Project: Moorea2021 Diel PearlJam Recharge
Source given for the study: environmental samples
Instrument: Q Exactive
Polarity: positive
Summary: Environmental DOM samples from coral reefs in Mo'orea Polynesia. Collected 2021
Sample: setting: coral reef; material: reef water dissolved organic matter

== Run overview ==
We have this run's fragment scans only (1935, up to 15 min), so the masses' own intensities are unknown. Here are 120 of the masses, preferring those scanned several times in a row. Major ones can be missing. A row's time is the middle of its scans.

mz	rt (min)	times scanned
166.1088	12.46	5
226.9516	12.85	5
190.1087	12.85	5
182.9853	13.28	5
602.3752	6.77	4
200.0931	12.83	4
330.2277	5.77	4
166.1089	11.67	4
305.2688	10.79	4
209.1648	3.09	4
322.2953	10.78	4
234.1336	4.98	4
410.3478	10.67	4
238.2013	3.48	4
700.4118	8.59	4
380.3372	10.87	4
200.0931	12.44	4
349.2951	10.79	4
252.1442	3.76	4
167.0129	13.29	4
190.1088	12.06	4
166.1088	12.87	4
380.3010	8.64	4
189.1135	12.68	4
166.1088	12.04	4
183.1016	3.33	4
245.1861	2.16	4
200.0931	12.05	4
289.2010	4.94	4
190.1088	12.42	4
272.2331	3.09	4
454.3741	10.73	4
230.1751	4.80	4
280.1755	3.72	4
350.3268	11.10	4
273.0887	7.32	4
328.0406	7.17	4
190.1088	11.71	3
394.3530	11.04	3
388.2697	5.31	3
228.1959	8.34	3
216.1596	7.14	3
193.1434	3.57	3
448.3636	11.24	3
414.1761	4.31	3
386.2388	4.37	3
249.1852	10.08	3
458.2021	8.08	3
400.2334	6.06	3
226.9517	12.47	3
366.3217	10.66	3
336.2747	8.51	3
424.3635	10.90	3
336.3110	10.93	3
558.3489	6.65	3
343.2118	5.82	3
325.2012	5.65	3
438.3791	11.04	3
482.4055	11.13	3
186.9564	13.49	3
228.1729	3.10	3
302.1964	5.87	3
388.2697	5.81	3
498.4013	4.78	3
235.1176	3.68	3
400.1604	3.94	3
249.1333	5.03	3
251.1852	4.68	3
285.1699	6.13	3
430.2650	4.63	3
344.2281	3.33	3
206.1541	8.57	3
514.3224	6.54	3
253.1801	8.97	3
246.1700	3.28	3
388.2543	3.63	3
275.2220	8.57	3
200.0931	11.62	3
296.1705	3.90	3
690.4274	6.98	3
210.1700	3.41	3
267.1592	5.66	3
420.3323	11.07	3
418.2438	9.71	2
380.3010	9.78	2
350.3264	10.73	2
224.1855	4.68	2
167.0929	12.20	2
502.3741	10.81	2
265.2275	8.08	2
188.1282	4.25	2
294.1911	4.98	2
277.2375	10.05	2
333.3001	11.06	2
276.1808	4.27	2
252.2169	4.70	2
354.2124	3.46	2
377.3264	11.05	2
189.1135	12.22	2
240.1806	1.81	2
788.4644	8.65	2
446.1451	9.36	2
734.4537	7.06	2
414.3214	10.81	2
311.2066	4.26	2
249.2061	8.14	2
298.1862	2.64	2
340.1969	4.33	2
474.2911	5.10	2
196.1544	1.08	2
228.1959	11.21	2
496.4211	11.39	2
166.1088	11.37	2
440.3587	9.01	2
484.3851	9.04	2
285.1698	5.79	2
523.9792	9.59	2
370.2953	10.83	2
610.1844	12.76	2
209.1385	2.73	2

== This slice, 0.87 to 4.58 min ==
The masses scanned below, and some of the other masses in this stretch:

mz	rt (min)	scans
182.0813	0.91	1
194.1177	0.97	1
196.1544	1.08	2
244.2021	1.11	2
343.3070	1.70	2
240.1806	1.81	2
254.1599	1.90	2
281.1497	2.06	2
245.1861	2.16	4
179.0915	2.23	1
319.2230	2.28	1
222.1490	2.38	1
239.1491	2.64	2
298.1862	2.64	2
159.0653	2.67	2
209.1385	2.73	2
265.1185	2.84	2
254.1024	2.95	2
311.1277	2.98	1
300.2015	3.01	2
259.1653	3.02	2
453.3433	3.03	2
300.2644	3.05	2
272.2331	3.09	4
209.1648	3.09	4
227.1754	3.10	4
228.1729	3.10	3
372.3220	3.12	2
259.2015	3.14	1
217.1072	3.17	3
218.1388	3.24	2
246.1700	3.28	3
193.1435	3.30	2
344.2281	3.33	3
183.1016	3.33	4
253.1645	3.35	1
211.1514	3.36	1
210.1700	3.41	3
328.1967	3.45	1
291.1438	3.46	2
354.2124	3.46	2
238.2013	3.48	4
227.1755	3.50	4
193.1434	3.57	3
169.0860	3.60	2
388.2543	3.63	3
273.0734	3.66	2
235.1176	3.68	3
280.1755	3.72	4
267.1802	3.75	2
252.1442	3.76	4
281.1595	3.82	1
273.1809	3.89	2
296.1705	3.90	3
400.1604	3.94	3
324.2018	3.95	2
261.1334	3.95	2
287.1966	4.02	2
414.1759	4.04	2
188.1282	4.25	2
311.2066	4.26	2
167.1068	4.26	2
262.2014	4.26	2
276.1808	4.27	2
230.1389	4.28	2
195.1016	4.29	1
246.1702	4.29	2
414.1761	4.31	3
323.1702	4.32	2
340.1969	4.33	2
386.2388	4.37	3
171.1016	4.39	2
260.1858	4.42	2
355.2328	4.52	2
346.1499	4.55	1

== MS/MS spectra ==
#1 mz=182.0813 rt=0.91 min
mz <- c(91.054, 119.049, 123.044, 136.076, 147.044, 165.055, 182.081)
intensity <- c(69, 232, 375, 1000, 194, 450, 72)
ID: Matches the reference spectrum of Tyrosine. Formula C9H11NO3, ion [M+H]+, structure NC(Cc1ccc(O)cc1)C(=O)O. Belongs to Organic acids and derivatives / Carboxylic acids and derivatives.
Assigned peaks:
m/z 182.081 precursor
m/z 165.055 C9H9O3+
m/z 147.044 C9H7O2+
m/z 136.076 C8H10NO+
m/z 123.044 C7H7O2+
m/z 119.049 C8H7O+
m/z 91.054 C7H7+

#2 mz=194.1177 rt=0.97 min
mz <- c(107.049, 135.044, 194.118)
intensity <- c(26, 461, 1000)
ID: Ion formula C11H16NO2+; adduct and structure open. Estimated probability 0.99.
Assigned peaks:
m/z 194.118 precursor
m/z 135.044 C8H7O2+
m/z 107.049 C7H7O+

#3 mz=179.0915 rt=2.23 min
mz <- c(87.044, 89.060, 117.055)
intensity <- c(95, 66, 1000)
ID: Ion C7H15O5+, likely [M+H]+ of C7H14O5; structure open. Estimated probability 1.00.
Assigned peaks:
m/z 117.055 C5H9O3+
m/z 89.060 C4H9O2+
m/z 87.044 C4H7O2+
Chance of each structure for C7H14O5 [M+H]+:
2-(2-hydroxyethoxy)ethyl 2-methoxyacetate, COCC(=O)OCCOCCO, p=0.17
other, p=0.83

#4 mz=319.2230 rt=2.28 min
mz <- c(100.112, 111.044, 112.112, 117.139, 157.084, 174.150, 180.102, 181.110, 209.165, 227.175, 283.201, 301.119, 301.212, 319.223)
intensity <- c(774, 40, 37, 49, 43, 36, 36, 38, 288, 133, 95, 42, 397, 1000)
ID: Ion C15H31N2O5+, likely [M+H]+ of C15H30N2O5; structure open. Estimated probability 0.95. Likely class: Fatty Acyls.
Assigned peaks:
m/z 319.223 precursor
m/z 301.212 C15H29N2O4+
m/z 283.201 C15H27N2O3+
m/z 227.175 C12H23N2O2+
m/z 209.165 C12H21N2O+
m/z 174.150 C9H20NO2+
m/z 117.139 C6H17N2+
m/z 112.112 C7H14N+
m/z 111.044 C6H7O2+
m/z 100.112 C6H14N+
Chance of each structure for C15H30N2O5 [M+H]+:
NCCCCCCNC(=O)CCCCC(=O)OCC(O)CO (in silico), p=0.13
other, p=0.87

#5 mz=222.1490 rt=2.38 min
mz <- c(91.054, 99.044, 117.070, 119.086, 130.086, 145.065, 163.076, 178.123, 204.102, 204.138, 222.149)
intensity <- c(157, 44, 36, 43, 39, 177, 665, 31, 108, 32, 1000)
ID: Ion formula C13H20NO2+; adduct and structure open. Estimated probability 1.00.
Assigned peaks:
m/z 222.149 precursor
m/z 204.138 C13H18NO+
m/z 178.123 C11H16NO+
m/z 163.076 C10H11O2+
m/z 145.065 C10H9O+
m/z 130.086 C6H12NO2+
m/z 119.086 C9H11+
m/z 117.070 C9H9+
m/z 99.044 C5H7O2+
m/z 91.054 C7H7+

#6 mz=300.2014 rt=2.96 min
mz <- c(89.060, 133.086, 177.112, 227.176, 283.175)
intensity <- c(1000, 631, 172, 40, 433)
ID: [M+NH4]+ of C12H26O7: Hexaethylene glycol, OCCOCCOCCOCCOCCOCCO. Estimated probability 0.95.
Assigned peaks:
m/z 283.175 C12H27O7+
m/z 133.086 C6H13O3+ from *CCOCCOCCO
m/z 89.060 C4H9O2+ from *CCOCCO
Chance of each structure for C12H26O7 [M+NH4]+:
Hexaethylene glycol, OCCOCCOCCOCCOCCOCCO, p=0.95
other, p=0.05

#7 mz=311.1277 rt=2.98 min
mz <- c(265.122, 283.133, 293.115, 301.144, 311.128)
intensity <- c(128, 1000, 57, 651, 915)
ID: Ion formula C19H19O4+; adduct and structure open. Estimated probability 0.98.
Assigned peaks:
m/z 311.128 precursor
m/z 283.133 C18H19O3+
m/z 265.122 C18H17O2+

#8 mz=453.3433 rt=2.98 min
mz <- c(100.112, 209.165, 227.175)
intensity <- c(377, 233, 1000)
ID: Ion formula C24H45N4O4+; adduct and structure open. Estimated probability 0.91.
Assigned peaks:
m/z 227.175 C12H23N2O2+
m/z 209.165 C12H21N2O+
m/z 100.112 C6H14N+

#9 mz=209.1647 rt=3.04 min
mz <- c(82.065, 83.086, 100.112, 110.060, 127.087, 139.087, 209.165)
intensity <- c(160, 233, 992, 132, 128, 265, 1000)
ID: Ion formula C12H21N2O+; adduct and structure open. Estimated probability 1.00.
Assigned peaks:
m/z 209.165 precursor
m/z 139.087 C7H11N2O+
m/z 127.087 C6H11N2O+
m/z 110.060 C6H8NO+
m/z 100.112 C6H14N+
m/z 83.086 C6H11+
m/z 82.065 C5H8N+

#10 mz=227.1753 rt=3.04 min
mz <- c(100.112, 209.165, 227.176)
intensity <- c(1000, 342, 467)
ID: Ion formula C12H23N2O2+; adduct and structure open. Estimated probability 1.00.
Assigned peaks:
m/z 227.176 precursor
m/z 209.165 C12H21N2O+
m/z 100.112 C6H14N+

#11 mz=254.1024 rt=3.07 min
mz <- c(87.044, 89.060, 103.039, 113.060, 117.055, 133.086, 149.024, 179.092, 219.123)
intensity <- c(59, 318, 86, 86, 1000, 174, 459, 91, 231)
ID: Ion formula probably C12H16NO5+. Estimated probability 0.79.
Assigned peaks:
m/z 149.024 C8H5O3+
m/z 133.086 C6H13O3+
m/z 117.055 C5H9O3+
m/z 113.060 C6H9O2+
m/z 103.039 C4H7O3+
m/z 89.060 C4H9O2+
m/z 87.044 C4H7O2+

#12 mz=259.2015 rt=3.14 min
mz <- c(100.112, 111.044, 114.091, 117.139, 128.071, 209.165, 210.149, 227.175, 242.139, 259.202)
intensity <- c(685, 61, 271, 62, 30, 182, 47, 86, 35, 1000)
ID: Ion C13H27N2O3+, likely [M+H]+ of C13H26N2O3; structure open. Estimated probability 0.98.
Assigned peaks:
m/z 259.202 precursor
m/z 227.175 C12H23N2O2+
m/z 210.149 C12H20NO2+
m/z 209.165 C12H21N2O+
m/z 128.071 C6H10NO2+
m/z 117.139 C6H17N2+
m/z 114.091 C6H12NO+
m/z 111.044 C6H7O2+
m/z 100.112 C6H14N+
Chance of each structure for C13H26N2O3 [M+H]+:
methyl 6-(6-aminohexylamino)-6-oxohexanoate, COC(=O)CCCCC(=O)NCCCCCCN, p=0.45
7-(6-aminohexylamino)-7-oxoheptanoic acid, NCCCCCCNC(=O)CCCCCC(=O)O, p=0.18
other, p=0.37

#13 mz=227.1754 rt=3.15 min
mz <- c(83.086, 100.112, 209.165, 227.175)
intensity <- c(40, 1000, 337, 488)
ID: Ion formula C12H23N2O2+; adduct and structure open. Estimated probability 1.00.
Assigned peaks:
m/z 227.175 precursor
m/z 209.165 C12H21N2O+
m/z 100.112 C6H14N+
m/z 83.086 C6H11+

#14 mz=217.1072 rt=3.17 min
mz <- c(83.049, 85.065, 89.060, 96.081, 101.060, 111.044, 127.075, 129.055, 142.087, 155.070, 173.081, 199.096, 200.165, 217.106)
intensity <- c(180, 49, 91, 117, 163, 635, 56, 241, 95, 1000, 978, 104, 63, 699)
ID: Ion formula C10H17O5+; adduct and structure open. Estimated probability 0.99.
Assigned peaks:
m/z 217.106 precursor
m/z 199.096 C10H15O4+
m/z 173.081 C8H13O4+
m/z 155.070 C8H11O3+
m/z 129.055 C6H9O3+
m/z 127.075 C7H11O2+
m/z 111.044 C6H7O2+
m/z 101.060 C5H9O2+
m/z 89.060 C4H9O2+
m/z 85.065 C5H9O+
m/z 83.049 C5H7O+

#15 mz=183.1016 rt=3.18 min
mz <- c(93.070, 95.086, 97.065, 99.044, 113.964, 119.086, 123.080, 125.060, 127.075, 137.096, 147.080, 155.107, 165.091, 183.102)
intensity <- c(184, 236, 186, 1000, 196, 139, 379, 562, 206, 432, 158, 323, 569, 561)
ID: Ion formula C10H15O3+; adduct and structure open. Estimated probability 1.00.
Assigned peaks:
m/z 183.102 precursor
m/z 165.091 C10H13O2+
m/z 155.107 C9H15O2+
m/z 147.080 C10H11O+
m/z 137.096 C9H13O+
m/z 127.075 C7H11O2+
m/z 125.060 C7H9O2+
m/z 123.080 C8H11O+
m/z 119.086 C9H11+
m/z 99.044 C5H7O2+
m/z 97.065 C6H9O+
m/z 95.086 C7H11+
m/z 93.070 C7H9+

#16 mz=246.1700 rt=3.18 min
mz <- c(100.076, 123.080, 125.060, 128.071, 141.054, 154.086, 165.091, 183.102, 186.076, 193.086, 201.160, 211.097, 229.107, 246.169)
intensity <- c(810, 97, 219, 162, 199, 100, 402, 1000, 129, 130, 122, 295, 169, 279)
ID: Ion formula C12H24NO4+; adduct and structure open. Estimated probability 1.00.
Assigned peaks:
m/z 246.169 precursor
m/z 183.102 C10H15O3+
m/z 165.091 C10H13O2+
m/z 125.060 C7H9O2+
m/z 123.080 C8H11O+

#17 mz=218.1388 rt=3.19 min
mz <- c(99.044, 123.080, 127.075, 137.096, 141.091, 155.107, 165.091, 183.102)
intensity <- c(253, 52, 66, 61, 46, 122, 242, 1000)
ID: Ion formula C10H20NO4+; adduct and structure open. Estimated probability 1.00.
Assigned peaks:
m/z 183.102 C10H15O3+
m/z 165.091 C10H13O2+
m/z 155.107 C9H15O2+
m/z 141.091 C8H13O2+
m/z 137.096 C9H13O+
m/z 127.075 C7H11O2+
m/z 123.080 C8H11O+
m/z 99.044 C5H7O2+

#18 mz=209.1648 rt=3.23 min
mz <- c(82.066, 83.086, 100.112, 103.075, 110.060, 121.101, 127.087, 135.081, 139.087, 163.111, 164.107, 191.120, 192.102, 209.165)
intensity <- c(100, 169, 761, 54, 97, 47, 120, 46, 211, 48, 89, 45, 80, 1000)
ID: Ion formula C12H21N2O+; adduct and structure open. Estimated probability 0.96.
Assigned peaks:
m/z 209.165 precursor
m/z 164.107 C10H14NO+
m/z 163.111 C11H15O+
m/z 139.087 C7H11N2O+
m/z 135.081 C9H11O+
m/z 127.087 C6H11N2O+
m/z 121.101 C9H13+
m/z 110.060 C6H8NO+
m/z 100.112 C6H14N+
m/z 83.086 C6H11+
m/z 82.066 C5H8N+

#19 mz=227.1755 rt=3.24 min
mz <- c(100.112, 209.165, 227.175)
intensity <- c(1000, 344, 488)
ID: Ion formula C12H23N2O2+; adduct and structure open. Estimated probability 1.00.
Assigned peaks:
m/z 227.175 precursor
m/z 209.165 C12H21N2O+
m/z 100.112 C6H14N+

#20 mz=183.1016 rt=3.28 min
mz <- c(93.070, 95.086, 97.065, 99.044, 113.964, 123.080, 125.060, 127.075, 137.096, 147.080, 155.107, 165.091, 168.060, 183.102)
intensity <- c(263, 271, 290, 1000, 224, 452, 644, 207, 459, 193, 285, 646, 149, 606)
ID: Ion formula C10H15O3+; adduct and structure open. Estimated probability 1.00.
Assigned peaks:
m/z 183.102 precursor
m/z 165.091 C10H13O2+
m/z 155.107 C9H15O2+
m/z 147.080 C10H11O+
m/z 137.096 C9H13O+
m/z 127.075 C7H11O2+
m/z 125.060 C7H9O2+
m/z 123.080 C8H11O+
m/z 99.044 C5H7O2+
m/z 97.065 C6H9O+
m/z 95.086 C7H11+
m/z 93.070 C7H9+

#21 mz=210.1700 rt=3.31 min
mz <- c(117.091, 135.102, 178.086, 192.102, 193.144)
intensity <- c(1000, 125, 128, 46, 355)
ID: Ion C9H24NO4+, likely [M+NH4]+ of C9H20O4; structure open. Estimated probability 0.98. Likely class: Organooxygen compounds.
Assigned peaks:
m/z 193.144 C9H21O4+
m/z 135.102 C6H15O3+
m/z 117.091 C6H13O2+
Chance of each structure for C9H20O4 [M+NH4]+:
1-[2-(2-hydroxypropoxy)propoxy]propan-2-ol, CC(O)COCC(C)OCC(C)O, p=0.12
3-[3-(3-hydroxypropoxy)propoxy]propan-1-ol, OCCCOCCCOCCCO, p=0.08
other, p=0.80

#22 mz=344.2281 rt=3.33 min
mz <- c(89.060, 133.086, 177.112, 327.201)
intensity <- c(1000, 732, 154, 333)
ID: [M+NH4]+ of C14H30O8: heptaethylene glycol, OCCOCCOCCOCCOCCOCCOCCO. Estimated probability 0.96. Likely class: Organooxygen compounds.
Assigned peaks:
m/z 327.201 C14H31O8+
m/z 177.112 C8H17O4+ from *CCOCCOCCOCCO
m/z 133.086 C6H13O3+ from *CCOCCOCCO
m/z 89.060 C4H9O2+ from *CCOCCO
Chance of each structure for C14H30O8 [M+NH4]+:
heptaethylene glycol, OCCOCCOCCOCCOCCOCCOCCO, p=0.96
other, p=0.04

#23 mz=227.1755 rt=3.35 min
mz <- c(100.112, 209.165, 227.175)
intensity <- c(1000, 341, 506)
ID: Ion formula C12H23N2O2+; adduct and structure open. Estimated probability 1.00.
Assigned peaks:
m/z 227.175 precursor
m/z 209.165 C12H21N2O+
m/z 100.112 C6H14N+

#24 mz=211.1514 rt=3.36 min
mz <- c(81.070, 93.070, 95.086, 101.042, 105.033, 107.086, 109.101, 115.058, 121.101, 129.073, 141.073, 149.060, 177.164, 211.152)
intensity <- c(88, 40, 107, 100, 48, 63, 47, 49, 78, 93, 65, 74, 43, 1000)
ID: Ion formula C13H23S+; adduct and structure open. Estimated probability 0.99.
Assigned peaks:
m/z 211.152 precursor
m/z 177.164 C13H21+
m/z 141.073 C8H13S+
m/z 129.073 C7H13S+
m/z 121.101 C9H13+
m/z 115.058 C6H11S+
m/z 109.101 C8H13+
m/z 107.086 C8H11+
m/z 101.042 C5H9S+
m/z 95.086 C7H11+
m/z 93.070 C7H9+
m/z 81.070 C6H9+

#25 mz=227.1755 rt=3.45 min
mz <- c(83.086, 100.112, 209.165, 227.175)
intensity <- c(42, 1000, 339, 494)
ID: Ion formula C12H23N2O2+; adduct and structure open. Estimated probability 1.00.
Assigned peaks:
m/z 227.175 precursor
m/z 209.165 C12H21N2O+
m/z 100.112 C6H14N+
m/z 83.086 C6H11+

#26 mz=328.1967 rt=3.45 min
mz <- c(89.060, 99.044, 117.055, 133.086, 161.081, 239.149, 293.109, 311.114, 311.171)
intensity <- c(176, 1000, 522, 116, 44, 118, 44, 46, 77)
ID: Ion C13H30NO8+, likely [M+NH4]+ of C13H26O8; structure open. Estimated probability 0.97.
Assigned peaks:
m/z 311.171 C13H27O8+
m/z 239.149 C10H23O6+
m/z 161.081 C7H13O4+
m/z 133.086 C6H13O3+
m/z 117.055 C5H9O3+
m/z 99.044 C5H7O2+
m/z 89.060 C4H9O2+

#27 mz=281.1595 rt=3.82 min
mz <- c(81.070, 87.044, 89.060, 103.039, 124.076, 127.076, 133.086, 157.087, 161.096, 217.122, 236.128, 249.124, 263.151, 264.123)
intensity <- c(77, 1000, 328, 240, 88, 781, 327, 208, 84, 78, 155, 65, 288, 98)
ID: Ion formula probably C12H25O7+. Estimated probability 0.75.
Assigned peaks:
m/z 161.096 C11H13O+
m/z 133.086 C6H13O3+
m/z 127.076 C7H11O2+
m/z 103.039 C4H7O3+
m/z 89.060 C4H9O2+
m/z 87.044 C4H7O2+
m/z 81.070 C6H9+

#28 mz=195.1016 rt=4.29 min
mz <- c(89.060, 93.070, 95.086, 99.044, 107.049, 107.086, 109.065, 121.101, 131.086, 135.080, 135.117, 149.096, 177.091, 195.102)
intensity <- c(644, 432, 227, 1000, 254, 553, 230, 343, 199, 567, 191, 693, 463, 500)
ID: Ion formula C11H15O3+; adduct and structure open. Possibly formed in the source. Estimated probability 0.99.
Assigned peaks:
m/z 195.102 precursor
m/z 177.091 C11H13O2+
m/z 149.096 C10H13O+
m/z 135.080 C9H11O+
m/z 131.086 C10H11+
m/z 121.101 C9H13+
m/z 109.065 C7H9O+
m/z 107.086 C8H11+
m/z 107.049 C7H7O+
m/z 99.044 C5H7O2+
m/z 95.086 C7H11+
m/z 93.070 C7H9+

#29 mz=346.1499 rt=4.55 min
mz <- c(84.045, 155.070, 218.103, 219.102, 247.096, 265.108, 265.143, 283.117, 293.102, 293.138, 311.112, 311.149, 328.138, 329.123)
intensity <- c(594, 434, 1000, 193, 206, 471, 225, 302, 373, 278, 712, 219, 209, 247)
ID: Ion formula C15H24NO8+; adduct and structure open. Estimated probability 0.97.
Assigned peaks:
m/z 329.123 C15H21O8+
m/z 328.138 C15H22NO7+
m/z 311.112 C15H19O7+
m/z 293.102 C15H17O6+
m/z 283.117 C14H19O6+
m/z 265.108 C14H17O5+
m/z 247.096 C14H15O4+
m/z 219.102 C13H15O3+
m/z 218.103 C9H16NO5+
m/z 155.070 C8H11O3+

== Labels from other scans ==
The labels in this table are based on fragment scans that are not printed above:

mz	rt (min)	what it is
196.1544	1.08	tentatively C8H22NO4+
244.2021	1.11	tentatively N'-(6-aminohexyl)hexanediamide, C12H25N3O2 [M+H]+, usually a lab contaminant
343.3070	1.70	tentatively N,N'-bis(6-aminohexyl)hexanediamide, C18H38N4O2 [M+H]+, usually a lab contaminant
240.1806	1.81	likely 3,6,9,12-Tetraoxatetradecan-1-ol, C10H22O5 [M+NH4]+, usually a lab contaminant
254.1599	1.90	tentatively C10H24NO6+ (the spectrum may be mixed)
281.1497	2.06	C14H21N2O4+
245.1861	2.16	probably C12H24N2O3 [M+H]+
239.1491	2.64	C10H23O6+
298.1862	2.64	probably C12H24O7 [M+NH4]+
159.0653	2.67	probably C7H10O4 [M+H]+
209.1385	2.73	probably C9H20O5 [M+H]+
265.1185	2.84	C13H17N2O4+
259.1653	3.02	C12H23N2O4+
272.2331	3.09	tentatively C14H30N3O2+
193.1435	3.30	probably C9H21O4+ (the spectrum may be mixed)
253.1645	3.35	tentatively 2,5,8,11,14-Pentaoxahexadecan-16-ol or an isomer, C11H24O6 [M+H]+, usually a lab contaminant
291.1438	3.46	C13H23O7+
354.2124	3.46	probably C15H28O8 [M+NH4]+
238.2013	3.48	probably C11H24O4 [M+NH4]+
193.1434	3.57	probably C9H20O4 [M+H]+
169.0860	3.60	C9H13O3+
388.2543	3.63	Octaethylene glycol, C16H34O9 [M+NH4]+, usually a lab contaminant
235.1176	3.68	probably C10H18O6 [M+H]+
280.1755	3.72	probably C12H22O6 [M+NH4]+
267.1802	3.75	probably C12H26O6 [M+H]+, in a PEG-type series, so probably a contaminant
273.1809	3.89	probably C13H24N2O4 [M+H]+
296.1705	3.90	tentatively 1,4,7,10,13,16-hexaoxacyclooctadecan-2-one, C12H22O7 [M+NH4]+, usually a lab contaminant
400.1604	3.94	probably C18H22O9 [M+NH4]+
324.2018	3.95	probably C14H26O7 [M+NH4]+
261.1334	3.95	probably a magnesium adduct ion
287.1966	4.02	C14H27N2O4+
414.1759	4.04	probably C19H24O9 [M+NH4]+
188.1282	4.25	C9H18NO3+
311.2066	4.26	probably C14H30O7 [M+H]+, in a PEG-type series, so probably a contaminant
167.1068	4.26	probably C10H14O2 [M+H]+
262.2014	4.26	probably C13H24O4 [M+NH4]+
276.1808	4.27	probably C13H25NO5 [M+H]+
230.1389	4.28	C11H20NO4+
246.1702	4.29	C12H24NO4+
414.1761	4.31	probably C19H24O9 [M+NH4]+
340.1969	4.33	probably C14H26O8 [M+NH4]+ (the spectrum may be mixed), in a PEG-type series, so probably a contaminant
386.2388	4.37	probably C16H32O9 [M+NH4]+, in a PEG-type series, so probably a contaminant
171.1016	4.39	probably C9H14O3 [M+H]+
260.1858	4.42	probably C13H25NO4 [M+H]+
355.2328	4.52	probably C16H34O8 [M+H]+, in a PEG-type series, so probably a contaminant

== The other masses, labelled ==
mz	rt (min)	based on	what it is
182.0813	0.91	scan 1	putatively Tyrosine, C9H11NO3 [M+H]+
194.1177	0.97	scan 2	C11H16NO2+
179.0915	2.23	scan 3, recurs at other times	probably C7H14O5 [M+H]+ (perhaps background, or a peak's tail)
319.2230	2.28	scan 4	probably C15H30N2O5 [M+H]+
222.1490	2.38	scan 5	C13H20NO2+
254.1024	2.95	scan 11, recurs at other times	tentatively C12H16NO5+ (perhaps background, or a peak's tail)
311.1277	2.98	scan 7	C19H19O4+
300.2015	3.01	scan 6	Hexaethylene glycol, C12H26O7 [M+NH4]+, usually a lab contaminant
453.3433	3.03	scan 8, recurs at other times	C24H45N4O4+ (perhaps background, or a peak's tail)
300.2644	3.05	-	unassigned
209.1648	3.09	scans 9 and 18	C12H21N2O+
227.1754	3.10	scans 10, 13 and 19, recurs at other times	C12H23N2O2+ (perhaps background, or a peak's tail)
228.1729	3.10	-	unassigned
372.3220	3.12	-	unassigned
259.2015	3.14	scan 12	probably C13H26N2O3 [M+H]+
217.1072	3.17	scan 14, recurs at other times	C10H17O5+ (perhaps background, or a peak's tail)
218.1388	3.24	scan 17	C10H20NO4+
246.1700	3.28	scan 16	C12H24NO4+
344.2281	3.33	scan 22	heptaethylene glycol, C14H30O8 [M+NH4]+, usually a lab contaminant
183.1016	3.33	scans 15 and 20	C10H15O3+
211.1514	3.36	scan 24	C13H23S+
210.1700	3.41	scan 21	probably C9H20O4 [M+NH4]+
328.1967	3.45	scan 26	probably C13H26O8 [M+NH4]+, in a PEG-type series, so probably a contaminant
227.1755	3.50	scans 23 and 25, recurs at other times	C12H23N2O2+ (perhaps background, or a peak's tail)
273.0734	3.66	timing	probably [M+K]+ of the molecule that gives 235.1176 (C10H18O6)
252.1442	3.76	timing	probably [M+NH4]+ of the molecule that gives 235.1176 (C10H18O6)
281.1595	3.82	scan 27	tentatively C12H25O7+
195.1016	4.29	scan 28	C11H15O3+
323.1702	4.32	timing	probably [M+H]+ of the molecule that gives 340.1969 (C14H26O8), in a PEG-type series, so probably a contaminant
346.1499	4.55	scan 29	C15H24NO8+

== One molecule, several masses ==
- At 3.68 min, 3 masses probably come from one molecule, C10H18O6: 235.1176 [M+H]+, 252.1442 [M+NH4]+ and 273.0734 [M+K]+.
- At 4.33 min, 2 masses probably come from one molecule, C14H26O8, in a PEG-type series, so probably a contaminant: 340.1969 [M+NH4]+ and 323.1702 [M+H]+.